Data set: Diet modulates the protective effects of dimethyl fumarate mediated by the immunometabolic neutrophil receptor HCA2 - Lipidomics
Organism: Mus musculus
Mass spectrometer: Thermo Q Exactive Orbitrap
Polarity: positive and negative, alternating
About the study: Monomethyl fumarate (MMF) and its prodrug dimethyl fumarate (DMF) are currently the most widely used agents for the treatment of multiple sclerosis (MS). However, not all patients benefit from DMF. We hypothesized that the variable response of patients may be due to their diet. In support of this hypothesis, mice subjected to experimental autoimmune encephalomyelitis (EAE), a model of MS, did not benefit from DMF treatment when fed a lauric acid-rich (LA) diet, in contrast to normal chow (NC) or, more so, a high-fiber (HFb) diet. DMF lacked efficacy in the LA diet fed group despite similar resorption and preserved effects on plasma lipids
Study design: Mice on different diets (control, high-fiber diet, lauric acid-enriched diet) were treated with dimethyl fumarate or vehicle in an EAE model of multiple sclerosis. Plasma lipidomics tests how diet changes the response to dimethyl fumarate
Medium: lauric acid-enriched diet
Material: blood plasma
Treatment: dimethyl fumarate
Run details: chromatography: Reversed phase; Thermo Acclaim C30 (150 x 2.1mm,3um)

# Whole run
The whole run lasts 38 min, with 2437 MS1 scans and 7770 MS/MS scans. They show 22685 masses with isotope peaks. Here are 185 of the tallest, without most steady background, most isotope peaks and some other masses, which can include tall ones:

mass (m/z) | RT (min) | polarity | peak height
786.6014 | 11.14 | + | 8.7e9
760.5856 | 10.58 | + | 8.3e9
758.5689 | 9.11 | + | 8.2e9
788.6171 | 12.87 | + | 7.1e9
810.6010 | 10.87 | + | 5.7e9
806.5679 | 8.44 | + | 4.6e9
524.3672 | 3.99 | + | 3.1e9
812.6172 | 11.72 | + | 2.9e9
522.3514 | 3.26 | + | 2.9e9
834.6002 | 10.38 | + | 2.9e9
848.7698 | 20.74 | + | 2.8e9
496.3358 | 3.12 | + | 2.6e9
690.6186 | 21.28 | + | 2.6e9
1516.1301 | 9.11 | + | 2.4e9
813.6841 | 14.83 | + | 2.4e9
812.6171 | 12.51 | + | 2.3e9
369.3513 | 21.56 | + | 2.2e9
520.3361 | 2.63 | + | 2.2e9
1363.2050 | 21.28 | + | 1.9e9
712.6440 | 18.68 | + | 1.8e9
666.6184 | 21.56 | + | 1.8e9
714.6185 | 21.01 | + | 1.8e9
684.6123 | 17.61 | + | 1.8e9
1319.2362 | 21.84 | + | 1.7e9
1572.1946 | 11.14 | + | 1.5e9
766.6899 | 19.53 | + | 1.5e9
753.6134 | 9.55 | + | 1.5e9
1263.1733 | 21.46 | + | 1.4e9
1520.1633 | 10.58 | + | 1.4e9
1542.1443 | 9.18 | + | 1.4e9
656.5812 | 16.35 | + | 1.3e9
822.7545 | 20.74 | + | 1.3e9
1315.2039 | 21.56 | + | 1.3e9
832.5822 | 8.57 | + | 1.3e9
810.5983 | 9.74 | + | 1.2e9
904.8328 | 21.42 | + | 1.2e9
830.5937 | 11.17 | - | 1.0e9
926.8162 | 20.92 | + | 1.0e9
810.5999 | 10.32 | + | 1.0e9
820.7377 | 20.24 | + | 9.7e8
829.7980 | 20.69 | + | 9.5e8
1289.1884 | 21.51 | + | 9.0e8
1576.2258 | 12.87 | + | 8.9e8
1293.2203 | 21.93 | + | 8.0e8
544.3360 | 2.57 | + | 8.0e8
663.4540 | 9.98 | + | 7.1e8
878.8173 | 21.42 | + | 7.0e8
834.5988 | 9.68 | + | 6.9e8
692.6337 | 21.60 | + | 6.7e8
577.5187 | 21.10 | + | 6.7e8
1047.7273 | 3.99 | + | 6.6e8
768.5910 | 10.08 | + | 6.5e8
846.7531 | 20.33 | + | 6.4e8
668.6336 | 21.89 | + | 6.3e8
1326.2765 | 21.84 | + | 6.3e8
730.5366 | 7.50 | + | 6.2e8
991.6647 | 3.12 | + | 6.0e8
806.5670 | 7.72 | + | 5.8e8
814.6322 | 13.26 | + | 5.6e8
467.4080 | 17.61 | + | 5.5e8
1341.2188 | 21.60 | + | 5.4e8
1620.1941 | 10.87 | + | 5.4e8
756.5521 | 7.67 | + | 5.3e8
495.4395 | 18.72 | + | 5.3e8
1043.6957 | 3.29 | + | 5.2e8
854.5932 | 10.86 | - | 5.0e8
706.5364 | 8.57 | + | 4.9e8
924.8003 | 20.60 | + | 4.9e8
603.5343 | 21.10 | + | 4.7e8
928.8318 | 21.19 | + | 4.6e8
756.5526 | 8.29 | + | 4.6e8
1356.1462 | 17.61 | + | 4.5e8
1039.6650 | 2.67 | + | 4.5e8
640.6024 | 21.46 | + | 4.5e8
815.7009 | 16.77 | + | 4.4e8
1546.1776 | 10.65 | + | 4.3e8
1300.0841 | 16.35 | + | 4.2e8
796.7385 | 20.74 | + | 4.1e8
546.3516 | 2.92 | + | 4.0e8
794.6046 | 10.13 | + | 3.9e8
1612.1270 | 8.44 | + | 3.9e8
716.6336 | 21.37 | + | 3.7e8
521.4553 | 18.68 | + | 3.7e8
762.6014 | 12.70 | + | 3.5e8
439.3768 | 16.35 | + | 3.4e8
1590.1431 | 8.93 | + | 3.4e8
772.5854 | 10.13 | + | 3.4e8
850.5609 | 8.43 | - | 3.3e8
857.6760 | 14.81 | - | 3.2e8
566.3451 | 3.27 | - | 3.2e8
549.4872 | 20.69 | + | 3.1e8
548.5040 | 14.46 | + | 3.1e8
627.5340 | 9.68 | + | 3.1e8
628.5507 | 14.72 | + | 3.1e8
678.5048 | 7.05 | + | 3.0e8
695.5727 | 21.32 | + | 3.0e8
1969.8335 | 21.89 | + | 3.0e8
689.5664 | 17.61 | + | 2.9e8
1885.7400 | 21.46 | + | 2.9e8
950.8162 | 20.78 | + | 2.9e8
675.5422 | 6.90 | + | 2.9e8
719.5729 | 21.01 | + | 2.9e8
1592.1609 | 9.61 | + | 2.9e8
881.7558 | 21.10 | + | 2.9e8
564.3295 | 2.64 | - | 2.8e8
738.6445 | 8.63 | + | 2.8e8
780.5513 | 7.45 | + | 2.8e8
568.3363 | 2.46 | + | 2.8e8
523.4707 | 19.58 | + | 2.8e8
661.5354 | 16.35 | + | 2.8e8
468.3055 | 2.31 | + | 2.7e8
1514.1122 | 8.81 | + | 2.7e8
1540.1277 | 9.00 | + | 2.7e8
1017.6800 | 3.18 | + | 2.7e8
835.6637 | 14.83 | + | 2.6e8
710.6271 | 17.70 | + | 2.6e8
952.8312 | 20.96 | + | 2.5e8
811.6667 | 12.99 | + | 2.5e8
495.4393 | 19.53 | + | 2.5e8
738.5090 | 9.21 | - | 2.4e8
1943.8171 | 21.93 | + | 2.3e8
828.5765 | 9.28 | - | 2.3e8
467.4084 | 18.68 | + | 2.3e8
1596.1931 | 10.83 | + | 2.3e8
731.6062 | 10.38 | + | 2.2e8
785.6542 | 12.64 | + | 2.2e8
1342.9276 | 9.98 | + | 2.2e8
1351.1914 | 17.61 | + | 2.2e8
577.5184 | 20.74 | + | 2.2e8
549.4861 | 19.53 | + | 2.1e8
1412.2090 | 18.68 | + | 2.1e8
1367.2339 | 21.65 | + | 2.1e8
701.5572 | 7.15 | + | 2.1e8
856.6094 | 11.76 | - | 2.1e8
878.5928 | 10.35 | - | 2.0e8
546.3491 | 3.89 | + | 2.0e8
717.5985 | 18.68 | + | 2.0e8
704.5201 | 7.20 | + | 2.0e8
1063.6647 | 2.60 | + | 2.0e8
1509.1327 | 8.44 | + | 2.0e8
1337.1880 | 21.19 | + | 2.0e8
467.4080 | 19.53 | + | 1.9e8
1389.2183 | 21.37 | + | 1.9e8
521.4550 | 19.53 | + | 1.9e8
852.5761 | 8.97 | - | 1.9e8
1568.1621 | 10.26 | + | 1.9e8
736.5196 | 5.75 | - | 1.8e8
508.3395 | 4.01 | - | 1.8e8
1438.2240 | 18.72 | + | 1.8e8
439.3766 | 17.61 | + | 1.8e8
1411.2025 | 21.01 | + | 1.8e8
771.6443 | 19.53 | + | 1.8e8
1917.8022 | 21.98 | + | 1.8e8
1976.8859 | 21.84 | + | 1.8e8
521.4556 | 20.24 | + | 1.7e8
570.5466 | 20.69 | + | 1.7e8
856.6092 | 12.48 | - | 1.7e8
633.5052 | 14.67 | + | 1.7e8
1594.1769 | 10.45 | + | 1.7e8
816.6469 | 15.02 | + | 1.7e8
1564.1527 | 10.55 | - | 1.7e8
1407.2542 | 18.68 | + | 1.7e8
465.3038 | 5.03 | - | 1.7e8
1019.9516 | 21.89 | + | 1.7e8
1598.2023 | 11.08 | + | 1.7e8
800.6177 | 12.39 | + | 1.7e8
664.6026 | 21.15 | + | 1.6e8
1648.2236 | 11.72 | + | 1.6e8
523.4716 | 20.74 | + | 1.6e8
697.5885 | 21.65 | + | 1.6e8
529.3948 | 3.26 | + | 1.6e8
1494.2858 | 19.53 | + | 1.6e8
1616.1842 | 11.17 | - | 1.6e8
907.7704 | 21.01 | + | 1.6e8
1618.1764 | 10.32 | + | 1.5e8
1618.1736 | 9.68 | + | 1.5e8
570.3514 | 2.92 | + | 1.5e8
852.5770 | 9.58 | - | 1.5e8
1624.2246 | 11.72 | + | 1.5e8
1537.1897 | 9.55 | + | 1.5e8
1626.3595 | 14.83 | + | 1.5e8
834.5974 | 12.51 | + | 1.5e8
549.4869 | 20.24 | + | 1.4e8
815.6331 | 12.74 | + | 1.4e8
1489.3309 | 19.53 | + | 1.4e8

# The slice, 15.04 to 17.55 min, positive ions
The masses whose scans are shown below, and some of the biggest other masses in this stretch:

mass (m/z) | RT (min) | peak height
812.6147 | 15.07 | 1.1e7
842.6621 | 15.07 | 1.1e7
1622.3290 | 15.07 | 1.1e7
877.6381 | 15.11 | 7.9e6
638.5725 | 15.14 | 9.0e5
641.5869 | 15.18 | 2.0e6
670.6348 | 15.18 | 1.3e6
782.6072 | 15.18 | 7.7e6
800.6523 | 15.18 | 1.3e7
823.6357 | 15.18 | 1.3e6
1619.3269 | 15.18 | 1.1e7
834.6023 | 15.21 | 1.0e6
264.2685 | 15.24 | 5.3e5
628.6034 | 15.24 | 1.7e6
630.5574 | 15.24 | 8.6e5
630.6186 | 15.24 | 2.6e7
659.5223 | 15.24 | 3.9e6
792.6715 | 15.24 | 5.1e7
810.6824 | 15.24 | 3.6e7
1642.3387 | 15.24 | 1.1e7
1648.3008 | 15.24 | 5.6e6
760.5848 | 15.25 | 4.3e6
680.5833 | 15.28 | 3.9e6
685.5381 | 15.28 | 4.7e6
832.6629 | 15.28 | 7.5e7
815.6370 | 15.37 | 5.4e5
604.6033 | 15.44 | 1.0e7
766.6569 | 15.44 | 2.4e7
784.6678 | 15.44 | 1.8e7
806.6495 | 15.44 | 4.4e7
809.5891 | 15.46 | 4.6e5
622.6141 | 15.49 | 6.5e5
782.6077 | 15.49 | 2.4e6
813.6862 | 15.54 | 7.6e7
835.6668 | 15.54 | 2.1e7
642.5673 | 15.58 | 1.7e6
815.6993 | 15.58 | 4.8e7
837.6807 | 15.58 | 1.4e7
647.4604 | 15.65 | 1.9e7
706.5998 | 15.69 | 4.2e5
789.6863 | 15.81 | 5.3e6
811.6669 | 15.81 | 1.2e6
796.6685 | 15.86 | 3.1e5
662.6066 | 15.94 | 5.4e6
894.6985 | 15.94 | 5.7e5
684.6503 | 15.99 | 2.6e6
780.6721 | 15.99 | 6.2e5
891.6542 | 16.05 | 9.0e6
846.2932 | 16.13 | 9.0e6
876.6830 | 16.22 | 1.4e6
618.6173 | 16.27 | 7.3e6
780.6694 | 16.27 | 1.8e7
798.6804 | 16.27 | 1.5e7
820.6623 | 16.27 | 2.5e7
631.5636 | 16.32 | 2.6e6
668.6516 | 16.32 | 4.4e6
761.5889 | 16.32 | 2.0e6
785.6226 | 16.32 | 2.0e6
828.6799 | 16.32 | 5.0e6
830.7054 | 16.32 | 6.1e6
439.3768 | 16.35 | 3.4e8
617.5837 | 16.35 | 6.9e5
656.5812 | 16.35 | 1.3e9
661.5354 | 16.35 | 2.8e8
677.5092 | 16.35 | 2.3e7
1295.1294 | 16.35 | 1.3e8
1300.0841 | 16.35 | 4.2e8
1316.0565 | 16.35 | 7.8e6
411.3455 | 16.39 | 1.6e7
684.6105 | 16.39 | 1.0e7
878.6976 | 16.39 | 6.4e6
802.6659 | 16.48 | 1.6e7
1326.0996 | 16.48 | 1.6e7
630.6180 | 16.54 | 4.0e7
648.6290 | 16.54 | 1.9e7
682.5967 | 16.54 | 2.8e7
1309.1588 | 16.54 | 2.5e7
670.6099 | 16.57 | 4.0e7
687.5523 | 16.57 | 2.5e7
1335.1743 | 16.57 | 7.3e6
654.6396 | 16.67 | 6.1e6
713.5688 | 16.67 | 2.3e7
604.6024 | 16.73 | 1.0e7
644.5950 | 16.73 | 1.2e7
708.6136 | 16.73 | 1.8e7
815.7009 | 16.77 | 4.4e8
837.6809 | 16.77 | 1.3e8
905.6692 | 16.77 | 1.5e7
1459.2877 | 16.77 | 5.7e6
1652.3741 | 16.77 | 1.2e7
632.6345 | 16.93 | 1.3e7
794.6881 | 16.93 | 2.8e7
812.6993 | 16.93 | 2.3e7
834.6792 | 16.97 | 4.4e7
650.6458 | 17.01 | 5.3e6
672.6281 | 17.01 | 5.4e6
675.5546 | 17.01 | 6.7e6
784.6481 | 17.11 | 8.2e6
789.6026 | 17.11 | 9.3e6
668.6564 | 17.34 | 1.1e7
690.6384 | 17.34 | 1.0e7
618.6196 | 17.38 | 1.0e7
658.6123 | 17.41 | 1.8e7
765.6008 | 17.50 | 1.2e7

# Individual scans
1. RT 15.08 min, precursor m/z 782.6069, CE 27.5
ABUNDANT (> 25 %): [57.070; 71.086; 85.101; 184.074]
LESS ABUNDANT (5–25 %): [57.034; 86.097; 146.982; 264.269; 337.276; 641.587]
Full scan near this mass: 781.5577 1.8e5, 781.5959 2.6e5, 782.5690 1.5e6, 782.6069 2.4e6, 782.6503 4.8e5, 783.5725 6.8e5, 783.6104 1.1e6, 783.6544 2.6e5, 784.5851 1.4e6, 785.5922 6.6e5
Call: Precursor loses C2H8NO4P to 641.587. Fragments with one fitting formula: 86.097 C5H12N+, 85.101 C6H13+, 71.086 C5H11+, 57.070 C4H9+, 57.034 C3H5O+.

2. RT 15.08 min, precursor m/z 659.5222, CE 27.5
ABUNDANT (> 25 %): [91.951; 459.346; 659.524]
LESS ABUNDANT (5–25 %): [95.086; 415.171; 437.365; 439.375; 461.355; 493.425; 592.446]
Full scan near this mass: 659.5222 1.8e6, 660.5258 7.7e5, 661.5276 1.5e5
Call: The ion is C39H72NaO6+. Likely class: Glycerolipids. This ion alone may not settle the call.

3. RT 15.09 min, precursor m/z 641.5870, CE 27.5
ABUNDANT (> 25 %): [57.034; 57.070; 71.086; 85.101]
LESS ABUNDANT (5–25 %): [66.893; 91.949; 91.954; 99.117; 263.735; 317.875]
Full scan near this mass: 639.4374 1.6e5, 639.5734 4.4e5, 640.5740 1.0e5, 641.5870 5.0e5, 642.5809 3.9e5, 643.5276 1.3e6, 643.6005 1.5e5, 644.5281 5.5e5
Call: Fragments with one fitting formula: 99.117 C7H15+, 85.101 C6H13+, 71.086 C5H11+, 57.070 C4H9+, 57.034 C3H5O+. Candidate ion formulas, none certain: C43H77O3+, score 0.49.

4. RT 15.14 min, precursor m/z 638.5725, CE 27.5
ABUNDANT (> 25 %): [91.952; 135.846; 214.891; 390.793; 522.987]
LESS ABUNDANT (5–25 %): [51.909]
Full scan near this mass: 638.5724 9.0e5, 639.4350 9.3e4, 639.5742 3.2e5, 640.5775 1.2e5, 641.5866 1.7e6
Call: Likely inorganic or metal-containing ion.

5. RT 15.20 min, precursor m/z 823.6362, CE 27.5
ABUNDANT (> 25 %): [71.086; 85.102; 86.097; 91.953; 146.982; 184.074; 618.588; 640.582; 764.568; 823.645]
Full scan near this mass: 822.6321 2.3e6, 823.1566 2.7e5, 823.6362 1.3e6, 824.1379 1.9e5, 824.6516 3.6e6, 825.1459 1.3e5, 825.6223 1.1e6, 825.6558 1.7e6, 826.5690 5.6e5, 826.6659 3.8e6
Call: Precursor loses C3H9N to 764.568. A weak lead: PC O-38:2, C46H90NO7P, [M+Na]+. The selected precursor is its M+1 isotope peak.

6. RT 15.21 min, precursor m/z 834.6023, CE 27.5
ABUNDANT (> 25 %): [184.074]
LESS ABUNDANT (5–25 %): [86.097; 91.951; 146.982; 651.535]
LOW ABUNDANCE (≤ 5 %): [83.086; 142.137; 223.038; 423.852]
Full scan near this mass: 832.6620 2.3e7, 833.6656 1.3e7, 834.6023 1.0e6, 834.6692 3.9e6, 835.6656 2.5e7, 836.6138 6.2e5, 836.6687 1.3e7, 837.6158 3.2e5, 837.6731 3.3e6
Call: Probably PC 40:6, C48H84NO8P, as [M+H]+. The spectrum may be mixed.

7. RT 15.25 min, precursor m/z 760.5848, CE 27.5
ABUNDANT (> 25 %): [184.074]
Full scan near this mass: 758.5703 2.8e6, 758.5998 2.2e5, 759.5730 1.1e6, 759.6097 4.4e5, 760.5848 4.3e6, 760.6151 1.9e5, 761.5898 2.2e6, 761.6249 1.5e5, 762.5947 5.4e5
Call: Ion formula probably C42H83NO8P+.

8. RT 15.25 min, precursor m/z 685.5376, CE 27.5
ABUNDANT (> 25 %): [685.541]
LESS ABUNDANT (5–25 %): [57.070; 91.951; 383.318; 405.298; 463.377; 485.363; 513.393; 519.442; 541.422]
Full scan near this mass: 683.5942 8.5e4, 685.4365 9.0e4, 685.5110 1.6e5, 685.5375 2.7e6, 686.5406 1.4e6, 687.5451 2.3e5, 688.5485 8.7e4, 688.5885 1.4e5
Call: Ion formula probably C41H74NaO6+.

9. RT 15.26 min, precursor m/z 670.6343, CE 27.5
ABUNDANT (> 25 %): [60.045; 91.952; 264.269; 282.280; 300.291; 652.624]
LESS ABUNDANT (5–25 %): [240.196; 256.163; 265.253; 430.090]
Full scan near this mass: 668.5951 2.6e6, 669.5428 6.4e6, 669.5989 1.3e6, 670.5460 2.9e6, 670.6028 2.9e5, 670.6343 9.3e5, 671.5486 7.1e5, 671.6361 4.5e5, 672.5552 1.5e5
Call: Peaks explained: 652.624 C41H82NO4+, 282.280 C18H36NO+, 264.269 C18H34N+, 60.045 C2H6NO+. C41H84NO5+; most likely C41H83NO5 as [M+H]+. No structure assigned.

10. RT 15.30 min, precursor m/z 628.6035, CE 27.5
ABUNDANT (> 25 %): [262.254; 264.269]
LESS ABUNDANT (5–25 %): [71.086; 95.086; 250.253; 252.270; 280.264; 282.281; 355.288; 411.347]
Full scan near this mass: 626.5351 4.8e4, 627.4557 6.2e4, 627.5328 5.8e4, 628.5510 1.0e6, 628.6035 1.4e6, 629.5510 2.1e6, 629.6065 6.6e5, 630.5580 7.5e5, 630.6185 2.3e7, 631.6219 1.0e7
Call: Peaks explained: 282.281 C18H36NO+, 280.264 C18H34NO+, 264.269 C18H34N+, 262.254 C18H32N+, 250.253 C17H32N+, 71.086 C5H11+. ceramide; Cer 42:3;O2; C42H79NO3; [M+H-H2O]+.

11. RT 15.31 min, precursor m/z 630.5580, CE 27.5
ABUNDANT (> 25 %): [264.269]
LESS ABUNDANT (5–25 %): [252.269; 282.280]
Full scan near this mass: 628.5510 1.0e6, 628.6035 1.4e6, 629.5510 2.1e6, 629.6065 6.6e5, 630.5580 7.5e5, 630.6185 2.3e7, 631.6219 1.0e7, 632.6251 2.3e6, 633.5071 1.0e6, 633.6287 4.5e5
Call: Ion formula probably C37H74NO6+. The selected precursor is its M+2 isotope peak. The spectrum may be mixed.

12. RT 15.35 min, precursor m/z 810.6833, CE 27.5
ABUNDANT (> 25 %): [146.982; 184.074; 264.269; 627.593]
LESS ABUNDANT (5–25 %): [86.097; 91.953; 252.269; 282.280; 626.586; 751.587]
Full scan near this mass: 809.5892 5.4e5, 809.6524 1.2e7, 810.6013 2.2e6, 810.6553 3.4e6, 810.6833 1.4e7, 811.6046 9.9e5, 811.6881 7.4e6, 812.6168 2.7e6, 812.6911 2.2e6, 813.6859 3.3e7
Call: Peaks explained: 627.593 C39H79O5+, 282.280 C18H36NO+, 264.269 C18H34N+, 252.269 C17H34N+. Fragments are those of a hexosylceramide. Mass fits HexCer 18:1;O2/24:1, C48H91NO8, as [M+H]+.

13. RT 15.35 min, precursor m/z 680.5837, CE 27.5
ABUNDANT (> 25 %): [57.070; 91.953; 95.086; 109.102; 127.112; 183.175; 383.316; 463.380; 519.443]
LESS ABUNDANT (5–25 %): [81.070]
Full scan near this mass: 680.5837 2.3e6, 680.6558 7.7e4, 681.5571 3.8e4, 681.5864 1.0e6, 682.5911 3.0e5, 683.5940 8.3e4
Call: Lipid: TG 38:2 (C41H74O6, [M+NH4]+).

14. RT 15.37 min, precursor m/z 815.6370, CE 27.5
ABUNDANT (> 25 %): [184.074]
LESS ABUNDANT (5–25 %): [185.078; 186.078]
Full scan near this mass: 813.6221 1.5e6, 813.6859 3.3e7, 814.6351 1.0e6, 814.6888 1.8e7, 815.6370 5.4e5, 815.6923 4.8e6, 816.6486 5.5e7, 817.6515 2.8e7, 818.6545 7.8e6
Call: Probably PC 38:2, C46H88NO8P, as [M+H]+. The selected precursor is its M+1 isotope peak. The spectrum may be mixed.

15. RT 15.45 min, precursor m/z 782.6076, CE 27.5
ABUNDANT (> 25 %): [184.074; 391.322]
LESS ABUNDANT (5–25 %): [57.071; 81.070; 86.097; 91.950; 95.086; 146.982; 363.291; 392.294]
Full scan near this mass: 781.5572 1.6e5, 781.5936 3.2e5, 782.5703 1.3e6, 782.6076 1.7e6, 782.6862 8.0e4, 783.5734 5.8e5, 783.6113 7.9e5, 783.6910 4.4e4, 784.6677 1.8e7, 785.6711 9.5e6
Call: The ion is C45H85NO7P+. Likely class: Glycerophospholipids.

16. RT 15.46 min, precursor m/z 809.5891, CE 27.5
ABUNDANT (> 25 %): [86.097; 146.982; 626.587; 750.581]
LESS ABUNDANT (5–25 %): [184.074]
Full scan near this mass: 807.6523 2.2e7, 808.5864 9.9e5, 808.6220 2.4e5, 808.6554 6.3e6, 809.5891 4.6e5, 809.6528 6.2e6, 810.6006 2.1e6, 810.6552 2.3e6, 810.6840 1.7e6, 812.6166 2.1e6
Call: Probably PC 38:5, C46H82NO8P, as [M+H]+. The selected precursor is its M+1 isotope peak. The spectrum may be mixed.

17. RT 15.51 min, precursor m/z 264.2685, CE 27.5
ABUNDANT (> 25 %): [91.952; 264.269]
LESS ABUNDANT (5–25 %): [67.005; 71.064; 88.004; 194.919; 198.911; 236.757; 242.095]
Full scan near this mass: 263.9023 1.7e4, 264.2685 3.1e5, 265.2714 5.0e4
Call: Appears at about the same time as scan 12, which has this ion among its fragments, so it may be a piece broken off in the ion source. From this scan alone: The ion is C18H34N+. May be an in-source fragment.

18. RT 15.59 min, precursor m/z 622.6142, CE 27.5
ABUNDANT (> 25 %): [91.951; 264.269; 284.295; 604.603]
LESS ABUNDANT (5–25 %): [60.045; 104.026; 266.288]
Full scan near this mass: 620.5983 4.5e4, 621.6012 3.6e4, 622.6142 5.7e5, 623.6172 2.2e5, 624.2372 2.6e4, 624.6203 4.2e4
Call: C40H80NO3+; most likely C40H79NO3 as [M+H]+. No structure assigned. Likely class: Sphingolipids.

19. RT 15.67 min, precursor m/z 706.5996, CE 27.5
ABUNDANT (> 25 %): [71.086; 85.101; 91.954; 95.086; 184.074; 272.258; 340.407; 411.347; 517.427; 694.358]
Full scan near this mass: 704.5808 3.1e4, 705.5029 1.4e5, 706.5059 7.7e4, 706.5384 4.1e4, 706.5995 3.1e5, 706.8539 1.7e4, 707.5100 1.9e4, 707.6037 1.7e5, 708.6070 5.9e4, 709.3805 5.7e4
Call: Formula only (level 4): ion C43H80NO6+; adduct uncertain.

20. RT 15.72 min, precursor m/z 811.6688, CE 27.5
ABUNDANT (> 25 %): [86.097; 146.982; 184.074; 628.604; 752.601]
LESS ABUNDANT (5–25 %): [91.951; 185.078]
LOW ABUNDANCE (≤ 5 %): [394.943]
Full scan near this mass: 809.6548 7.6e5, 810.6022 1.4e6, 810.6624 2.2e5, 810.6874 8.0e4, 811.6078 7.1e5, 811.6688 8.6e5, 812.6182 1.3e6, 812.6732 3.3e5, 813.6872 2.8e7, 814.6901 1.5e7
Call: The ion is C45H93N2NaO6P+. This ion alone may not settle the call.

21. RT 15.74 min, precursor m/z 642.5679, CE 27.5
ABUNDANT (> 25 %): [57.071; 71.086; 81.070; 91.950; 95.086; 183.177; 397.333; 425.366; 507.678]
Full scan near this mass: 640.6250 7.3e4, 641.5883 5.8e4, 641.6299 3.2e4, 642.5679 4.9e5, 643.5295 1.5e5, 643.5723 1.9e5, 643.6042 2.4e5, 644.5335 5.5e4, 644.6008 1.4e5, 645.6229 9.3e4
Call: C38H76NO6+; most likely C38H72O6 as [M+NH4]+. No structure assigned. Likely class: Glycerolipids.

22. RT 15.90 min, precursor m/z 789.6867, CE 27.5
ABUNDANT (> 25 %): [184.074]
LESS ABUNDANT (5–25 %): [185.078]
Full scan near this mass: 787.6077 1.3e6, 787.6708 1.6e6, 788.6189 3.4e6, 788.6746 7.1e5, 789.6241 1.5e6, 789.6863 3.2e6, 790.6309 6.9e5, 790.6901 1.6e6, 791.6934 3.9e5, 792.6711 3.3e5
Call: sphingomyelin; SM 40:0;O2; C45H93N2O6P; [M+H]+.

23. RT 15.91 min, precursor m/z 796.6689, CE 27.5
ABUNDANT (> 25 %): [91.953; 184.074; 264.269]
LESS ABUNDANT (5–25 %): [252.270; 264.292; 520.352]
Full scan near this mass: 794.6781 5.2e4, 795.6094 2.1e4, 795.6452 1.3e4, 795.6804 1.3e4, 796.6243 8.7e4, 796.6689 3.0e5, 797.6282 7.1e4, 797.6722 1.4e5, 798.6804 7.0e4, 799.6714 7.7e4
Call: HexCer 18:1;O2/23:1, C47H89NO8, [M+H]+; hexosylceramide by its class-specific fragments.

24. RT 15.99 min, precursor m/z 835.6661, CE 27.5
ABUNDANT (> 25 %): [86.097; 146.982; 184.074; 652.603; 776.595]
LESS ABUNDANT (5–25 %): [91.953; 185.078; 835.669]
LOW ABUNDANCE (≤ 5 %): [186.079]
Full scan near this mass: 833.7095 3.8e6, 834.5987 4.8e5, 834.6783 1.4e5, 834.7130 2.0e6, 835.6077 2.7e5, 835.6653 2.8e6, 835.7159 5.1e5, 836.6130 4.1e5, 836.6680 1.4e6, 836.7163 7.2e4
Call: C47H93N2NaO6P+; most likely C47H93N2O6P as [M+Na]+. No structure assigned. Likely class: Sphingolipids.

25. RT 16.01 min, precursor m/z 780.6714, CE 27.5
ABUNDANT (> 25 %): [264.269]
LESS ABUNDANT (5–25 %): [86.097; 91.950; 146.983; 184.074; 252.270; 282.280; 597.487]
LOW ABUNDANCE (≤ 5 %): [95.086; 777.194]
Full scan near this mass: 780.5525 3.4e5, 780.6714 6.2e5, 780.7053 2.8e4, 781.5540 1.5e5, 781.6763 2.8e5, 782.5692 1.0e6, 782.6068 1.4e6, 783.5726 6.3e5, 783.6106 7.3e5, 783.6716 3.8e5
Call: Assigned product ions: 282.280 C18H36NO+, 264.269 C18H34N+, 252.270 C17H34N+, 86.097 C5H12N+. C47H90NO7+; most likely C47H91NO8 as [M+H-H2O]+. No structure assigned.

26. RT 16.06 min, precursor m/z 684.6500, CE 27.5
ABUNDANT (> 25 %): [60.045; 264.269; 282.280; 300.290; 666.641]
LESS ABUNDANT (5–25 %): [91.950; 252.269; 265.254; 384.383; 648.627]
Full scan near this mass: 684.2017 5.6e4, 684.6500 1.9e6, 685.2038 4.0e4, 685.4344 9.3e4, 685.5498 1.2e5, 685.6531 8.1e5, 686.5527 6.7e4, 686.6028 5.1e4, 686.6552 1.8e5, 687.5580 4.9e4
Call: C42H86NO5+; most likely C42H85NO5 as [M+H]+. No structure assigned. Likely class: Sphingolipids.

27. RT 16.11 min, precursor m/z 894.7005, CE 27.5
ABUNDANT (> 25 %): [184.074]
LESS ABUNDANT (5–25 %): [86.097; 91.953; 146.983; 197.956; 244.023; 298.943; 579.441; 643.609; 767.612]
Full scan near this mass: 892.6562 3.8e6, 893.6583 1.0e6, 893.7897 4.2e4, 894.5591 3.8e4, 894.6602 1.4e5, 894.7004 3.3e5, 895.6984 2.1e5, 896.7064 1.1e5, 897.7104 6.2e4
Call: C52H97NO8P+; most likely C52H96NO8P as [M+H]+. No structure assigned. Likely class: Glycerophospholipids.

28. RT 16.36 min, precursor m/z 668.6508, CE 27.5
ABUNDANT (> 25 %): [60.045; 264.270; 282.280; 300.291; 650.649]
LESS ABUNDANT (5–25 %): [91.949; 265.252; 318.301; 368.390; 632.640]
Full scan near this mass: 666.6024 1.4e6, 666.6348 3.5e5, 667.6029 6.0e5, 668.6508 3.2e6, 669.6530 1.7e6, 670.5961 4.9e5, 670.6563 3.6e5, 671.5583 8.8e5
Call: C42H86NO4+; most likely C42H85NO4 as [M+H]+. No structure assigned.

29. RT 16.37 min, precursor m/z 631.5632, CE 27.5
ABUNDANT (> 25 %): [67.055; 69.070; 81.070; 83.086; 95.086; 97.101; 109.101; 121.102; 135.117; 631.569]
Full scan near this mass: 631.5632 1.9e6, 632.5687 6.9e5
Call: C41H75O4+; most likely C41H76O5 as [M+H-H2O]+. No structure assigned. Likely class: Glycerolipids.

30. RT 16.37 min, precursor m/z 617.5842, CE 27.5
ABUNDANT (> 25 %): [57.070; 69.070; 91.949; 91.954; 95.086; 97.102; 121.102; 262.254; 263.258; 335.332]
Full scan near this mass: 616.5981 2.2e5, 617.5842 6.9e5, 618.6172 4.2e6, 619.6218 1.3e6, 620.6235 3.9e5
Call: Fragments with one fitting formula: 121.102 C9H13+, 97.102 C7H13+, 95.086 C7H11+, 69.070 C5H9+, 57.070 C4H9+.

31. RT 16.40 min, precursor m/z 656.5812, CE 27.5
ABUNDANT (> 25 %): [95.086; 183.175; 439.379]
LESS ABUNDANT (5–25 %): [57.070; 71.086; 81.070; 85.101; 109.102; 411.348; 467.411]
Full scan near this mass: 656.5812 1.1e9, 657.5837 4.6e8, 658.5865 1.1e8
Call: triacylglycerol; TG 36:0; C39H74O6; [M+NH4]+.

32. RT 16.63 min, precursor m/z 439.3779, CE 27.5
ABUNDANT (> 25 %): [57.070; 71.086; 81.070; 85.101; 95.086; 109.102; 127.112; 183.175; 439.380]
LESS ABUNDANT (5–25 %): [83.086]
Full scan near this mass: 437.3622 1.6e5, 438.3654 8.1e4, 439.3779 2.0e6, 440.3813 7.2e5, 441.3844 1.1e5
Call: C27H51O4+; most likely C27H52O5 as [M+H-H2O]+. No structure assigned. Likely class: Glycerolipids.

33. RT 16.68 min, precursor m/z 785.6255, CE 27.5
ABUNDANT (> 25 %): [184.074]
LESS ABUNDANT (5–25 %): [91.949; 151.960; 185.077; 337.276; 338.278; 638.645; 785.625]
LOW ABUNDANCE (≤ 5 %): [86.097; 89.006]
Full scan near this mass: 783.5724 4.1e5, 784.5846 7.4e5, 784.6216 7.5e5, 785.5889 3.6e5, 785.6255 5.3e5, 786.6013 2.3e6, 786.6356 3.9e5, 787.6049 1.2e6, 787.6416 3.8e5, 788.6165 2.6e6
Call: The ion is C45H87NO7P+. Likely class: Glycerophospholipids. The selected precursor is its M+1 isotope peak.

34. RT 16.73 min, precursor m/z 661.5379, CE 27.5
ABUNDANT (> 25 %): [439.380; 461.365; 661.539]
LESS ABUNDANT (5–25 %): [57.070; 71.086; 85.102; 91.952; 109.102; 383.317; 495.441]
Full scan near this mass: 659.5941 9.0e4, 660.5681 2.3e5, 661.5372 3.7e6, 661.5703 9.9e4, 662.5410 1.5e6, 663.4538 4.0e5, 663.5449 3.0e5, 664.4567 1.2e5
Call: This mass peaks at the same time as that of scan 31, and the two masses fit one molecule, C39H74O6, as [M+NH4]+ there and [M+Na]+ here. So this ion is probably C39H74NaO6+.

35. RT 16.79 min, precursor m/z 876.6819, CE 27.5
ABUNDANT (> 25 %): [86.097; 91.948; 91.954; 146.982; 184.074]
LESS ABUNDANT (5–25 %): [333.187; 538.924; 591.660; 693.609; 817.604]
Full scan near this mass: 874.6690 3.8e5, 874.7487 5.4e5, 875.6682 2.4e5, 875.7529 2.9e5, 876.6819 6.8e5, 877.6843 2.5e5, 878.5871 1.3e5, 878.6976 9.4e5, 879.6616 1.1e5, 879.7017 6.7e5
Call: C52H95NO7P+; most likely C52H94NO7P as [M+H]+. No structure assigned.

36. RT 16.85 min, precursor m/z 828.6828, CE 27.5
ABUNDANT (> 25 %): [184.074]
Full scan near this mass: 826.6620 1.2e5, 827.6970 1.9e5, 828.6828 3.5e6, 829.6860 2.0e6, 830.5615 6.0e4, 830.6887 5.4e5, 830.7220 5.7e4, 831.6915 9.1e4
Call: C48H95NO7P+; most likely C48H94NO7P as [M+H]+. No structure assigned. Likely class: Glycerophospholipids.

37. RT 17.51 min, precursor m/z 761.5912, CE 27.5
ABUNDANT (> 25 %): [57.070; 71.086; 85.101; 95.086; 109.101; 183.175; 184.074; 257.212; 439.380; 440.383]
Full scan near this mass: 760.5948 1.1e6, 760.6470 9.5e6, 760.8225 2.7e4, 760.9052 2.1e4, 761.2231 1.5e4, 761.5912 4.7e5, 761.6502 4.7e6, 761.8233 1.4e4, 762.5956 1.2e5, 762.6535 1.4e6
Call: Probably PC 34:1, C42H82NO8P, as [M+H]+. The selected precursor is its M+1 isotope peak. The spectrum may be mixed.

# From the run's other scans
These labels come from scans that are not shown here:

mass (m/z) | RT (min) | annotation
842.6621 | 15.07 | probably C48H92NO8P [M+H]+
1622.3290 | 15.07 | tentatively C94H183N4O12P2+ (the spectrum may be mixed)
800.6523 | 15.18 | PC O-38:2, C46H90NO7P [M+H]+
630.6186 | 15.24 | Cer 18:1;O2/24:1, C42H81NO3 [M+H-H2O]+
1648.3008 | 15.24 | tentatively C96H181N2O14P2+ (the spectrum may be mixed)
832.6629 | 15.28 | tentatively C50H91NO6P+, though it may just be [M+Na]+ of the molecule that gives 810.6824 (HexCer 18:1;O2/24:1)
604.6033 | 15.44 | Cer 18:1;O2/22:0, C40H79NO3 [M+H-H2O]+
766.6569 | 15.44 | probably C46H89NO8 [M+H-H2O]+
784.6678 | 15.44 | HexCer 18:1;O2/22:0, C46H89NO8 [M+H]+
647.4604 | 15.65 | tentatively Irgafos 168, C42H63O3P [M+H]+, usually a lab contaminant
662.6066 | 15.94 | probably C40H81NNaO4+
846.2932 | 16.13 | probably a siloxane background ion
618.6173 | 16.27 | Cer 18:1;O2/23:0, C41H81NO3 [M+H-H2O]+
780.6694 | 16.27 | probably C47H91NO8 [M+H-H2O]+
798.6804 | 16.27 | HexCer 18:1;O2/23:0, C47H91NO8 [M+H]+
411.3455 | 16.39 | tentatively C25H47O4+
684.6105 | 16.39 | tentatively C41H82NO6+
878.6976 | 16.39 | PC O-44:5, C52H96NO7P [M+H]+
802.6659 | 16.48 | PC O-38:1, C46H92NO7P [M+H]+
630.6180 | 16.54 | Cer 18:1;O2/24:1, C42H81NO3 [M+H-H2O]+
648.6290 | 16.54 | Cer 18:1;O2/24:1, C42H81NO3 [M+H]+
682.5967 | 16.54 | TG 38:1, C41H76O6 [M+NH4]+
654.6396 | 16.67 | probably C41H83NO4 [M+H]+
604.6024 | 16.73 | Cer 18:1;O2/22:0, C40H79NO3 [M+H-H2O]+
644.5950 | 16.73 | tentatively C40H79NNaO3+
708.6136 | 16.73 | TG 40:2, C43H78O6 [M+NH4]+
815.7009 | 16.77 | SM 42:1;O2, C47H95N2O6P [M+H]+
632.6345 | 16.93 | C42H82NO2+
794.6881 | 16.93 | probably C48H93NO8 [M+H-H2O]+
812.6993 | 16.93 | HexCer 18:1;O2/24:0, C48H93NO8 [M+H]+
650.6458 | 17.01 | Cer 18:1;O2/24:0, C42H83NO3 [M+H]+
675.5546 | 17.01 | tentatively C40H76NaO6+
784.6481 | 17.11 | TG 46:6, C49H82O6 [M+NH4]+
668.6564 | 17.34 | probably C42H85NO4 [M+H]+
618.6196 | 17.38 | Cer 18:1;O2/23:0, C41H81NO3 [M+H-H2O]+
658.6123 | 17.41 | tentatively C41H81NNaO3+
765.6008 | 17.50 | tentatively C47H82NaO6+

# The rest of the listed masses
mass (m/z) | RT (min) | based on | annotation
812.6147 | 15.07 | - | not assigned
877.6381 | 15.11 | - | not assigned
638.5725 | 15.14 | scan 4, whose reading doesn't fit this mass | not assigned
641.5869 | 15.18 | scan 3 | not assigned
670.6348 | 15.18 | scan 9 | probably C41H83NO5 [M+H]+
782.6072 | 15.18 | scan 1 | not assigned
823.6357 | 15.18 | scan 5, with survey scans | probably an isotope peak of 822.6324
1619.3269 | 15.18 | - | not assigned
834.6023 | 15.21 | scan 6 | likely PC 40:6, C48H84NO8P [M+H]+ (the spectrum may be mixed)
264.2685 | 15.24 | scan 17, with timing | C18H34N+, probably an in-source fragment of the molecule that gives 810.6824 (HexCer 18:1;O2/24:1)
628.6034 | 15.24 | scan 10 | Cer 42:3;O2, C42H79NO3 [M+H-H2O]+
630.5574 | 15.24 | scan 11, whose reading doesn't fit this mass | not assigned
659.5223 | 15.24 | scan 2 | probably C39H72NaO6+
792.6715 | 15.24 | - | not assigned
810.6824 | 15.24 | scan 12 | HexCer 18:1;O2/24:1, C48H91NO8 [M+H]+
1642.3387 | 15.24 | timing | probably [2M+Na]+ of the molecule that gives 810.6824 (HexCer 18:1;O2/24:1)
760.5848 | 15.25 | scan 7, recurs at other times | tentatively C42H83NO8P+ (perhaps background, or a peak's tail)
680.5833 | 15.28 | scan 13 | TG 38:2, C41H74O6 [M+NH4]+
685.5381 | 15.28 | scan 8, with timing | probably [M+Na]+ of the molecule that gives 680.5833 (TG 38:2)
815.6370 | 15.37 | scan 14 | perhaps an isotope peak of C46H89NO8P+
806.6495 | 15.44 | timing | probably [M+Na]+ of the molecule that gives 784.6678 (HexCer 18:1;O2/22:0)
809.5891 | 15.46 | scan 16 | perhaps an isotope peak of C46H83NO8P+
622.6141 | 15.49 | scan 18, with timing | probably [M+H]+ of the molecule that gives 604.6033 (Cer 18:1;O2/22:0)
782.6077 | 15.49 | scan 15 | C45H85NO7P+
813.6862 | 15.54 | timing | probably [M+H]+ of the molecule that gives 835.6668 (C47H93N2O6P)
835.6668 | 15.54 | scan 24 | probably C47H93N2O6P [M+Na]+
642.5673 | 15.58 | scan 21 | probably C38H72O6 [M+NH4]+
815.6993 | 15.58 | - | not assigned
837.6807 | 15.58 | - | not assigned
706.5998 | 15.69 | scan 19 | C43H80NO6+
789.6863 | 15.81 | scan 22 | SM 40:0;O2, C45H93N2O6P [M+H]+
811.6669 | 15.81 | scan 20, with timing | probably [M+Na]+ of the molecule that gives 789.6863 (SM 40:0;O2)
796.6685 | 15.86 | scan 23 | HexCer 18:1;O2/23:1, C47H89NO8 [M+H]+
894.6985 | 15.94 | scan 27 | probably C52H96NO8P [M+H]+
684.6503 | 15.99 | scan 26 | probably C42H85NO5 [M+H]+
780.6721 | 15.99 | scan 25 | probably C47H91NO8 [M+H-H2O]+
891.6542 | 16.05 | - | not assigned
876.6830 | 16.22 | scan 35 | probably C52H94NO7P [M+H]+
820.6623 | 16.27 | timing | probably [M+Na]+ of the molecule that gives 798.6804 (HexCer 18:1;O2/23:0)
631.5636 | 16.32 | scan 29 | probably C41H76O5 [M+H-H2O]+
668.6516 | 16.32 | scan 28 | probably C42H85NO4 [M+H]+
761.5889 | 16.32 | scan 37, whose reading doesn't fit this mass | not assigned
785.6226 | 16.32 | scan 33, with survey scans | probably an isotope peak of 784.6198
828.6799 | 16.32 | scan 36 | probably C48H94NO7P [M+H]+
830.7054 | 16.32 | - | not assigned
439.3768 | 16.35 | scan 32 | probably C27H52O5 [M+H-H2O]+
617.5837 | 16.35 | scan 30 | not assigned
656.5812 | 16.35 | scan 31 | TG 36:0, C39H74O6 [M+NH4]+
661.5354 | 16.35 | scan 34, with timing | probably [M+Na]+ of the molecule that gives 656.5812 (TG 36:0)
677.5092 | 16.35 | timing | probably [M+K]+ of the molecule that gives 656.5812 (TG 36:0)
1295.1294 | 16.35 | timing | probably [2M+NH4]+ of the molecule that gives 656.5812 (TG 36:0)
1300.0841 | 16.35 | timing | probably [2M+Na]+ of the molecule that gives 656.5812 (TG 36:0)
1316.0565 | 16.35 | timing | probably [2M+K]+ of the molecule that gives 656.5812 (TG 36:0)
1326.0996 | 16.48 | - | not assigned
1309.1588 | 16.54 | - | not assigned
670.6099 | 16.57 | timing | probably [M+Na]+ of the molecule that gives 648.6290 (Cer 18:1;O2/24:1)
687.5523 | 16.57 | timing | probably [M+Na]+ of the molecule that gives 682.5967 (TG 38:1)
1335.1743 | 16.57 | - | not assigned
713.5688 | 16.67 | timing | probably [M+Na]+ of the molecule that gives 708.6136 (TG 40:2)
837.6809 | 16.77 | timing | probably [M+Na]+ of the molecule that gives 815.7009 (SM 42:1;O2)
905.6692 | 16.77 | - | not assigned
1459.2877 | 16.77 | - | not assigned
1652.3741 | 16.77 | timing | probably [2M+Na]+ of the molecule that gives 815.7009 (SM 42:1;O2)
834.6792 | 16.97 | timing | probably [M+Na]+ of the molecule that gives 812.6993 (HexCer 18:1;O2/24:0)
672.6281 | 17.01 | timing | probably [M+Na]+ of the molecule that gives 650.6458 (Cer 18:1;O2/24:0)
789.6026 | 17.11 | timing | probably [M+Na]+ of the molecule that gives 784.6481 (TG 46:6)
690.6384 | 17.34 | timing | probably [M+Na]+ of the molecule that gives 668.6564 (C42H85NO4)

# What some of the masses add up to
- At 15.24 min, 3 masses probably come from one molecule, HexCer 18:1;O2/24:1 (C48H91NO8): 810.6824 [M+H]+, 1642.3387 [2M+Na]+ and 264.2685 fragment.
- At 15.28 min, 2 masses probably come from one molecule, TG 38:2 (C41H74O6): 680.5833 [M+NH4]+ and 685.5381 [M+Na]+.
- At 15.44 min, 2 masses probably come from one molecule, HexCer 18:1;O2/22:0 (C46H89NO8): 784.6678 [M+H]+ and 806.6495 [M+Na]+.
- At 15.44 min, 2 masses probably come from one molecule, Cer 18:1;O2/22:0 (C40H79NO3): 604.6033 [M+H-H2O]+ and 622.6141 [M+H]+.
- At 15.54 min, 2 masses probably come from one molecule, C47H93N2O6P: 835.6668 [M+Na]+ and 813.6862 [M+H]+.
- At 15.81 min, 2 masses probably come from one molecule, SM 40:0;O2 (C45H93N2O6P): 789.6863 [M+H]+ and 811.6669 [M+Na]+.
- At 16.27 min, 2 masses probably come from one molecule, HexCer 18:1;O2/23:0 (C47H91NO8): 798.6804 [M+H]+ and 820.6623 [M+Na]+.
- At 16.35 min, 6 masses probably come from one molecule, TG 36:0 (C39H74O6): 656.5812 [M+NH4]+, 661.5354 [M+Na]+, 677.5092 [M+K]+, 1300.0841 [2M+Na]+, 1295.1294 [2M+NH4]+ and 1316.0565 [2M+K]+.
- At 16.54 min, 2 masses probably come from one molecule, TG 38:1 (C41H76O6): 682.5967 [M+NH4]+ and 687.5523 [M+Na]+.
- At 16.54 min, 2 masses probably come from one molecule, Cer 18:1;O2/24:1 (C42H81NO3): 648.6290 [M+H]+ and 670.6099 [M+Na]+.
- At 16.73 min, 2 masses probably come from one molecule, TG 40:2 (C43H78O6): 708.6136 [M+NH4]+ and 713.5688 [M+Na]+.
- At 16.77 min, 3 masses probably come from one molecule, SM 42:1;O2 (C47H95N2O6P): 815.7009 [M+H]+, 837.6809 [M+Na]+ and 1652.3741 [2M+Na]+.
- At 16.93 min, 2 masses probably come from one molecule, HexCer 18:1;O2/24:0 (C48H93NO8): 812.6993 [M+H]+ and 834.6792 [M+Na]+.
- At 17.01 min, 2 masses probably come from one molecule, Cer 18:1;O2/24:0 (C42H83NO3): 650.6458 [M+H]+ and 672.6281 [M+Na]+.
- At 17.11 min, 2 masses probably come from one molecule, TG 46:6 (C49H82O6): 784.6481 [M+NH4]+ and 789.6026 [M+Na]+.
- At 17.34 min, 2 masses probably come from one molecule, C42H85NO4: 668.6564 [M+H]+ and 690.6384 [M+Na]+.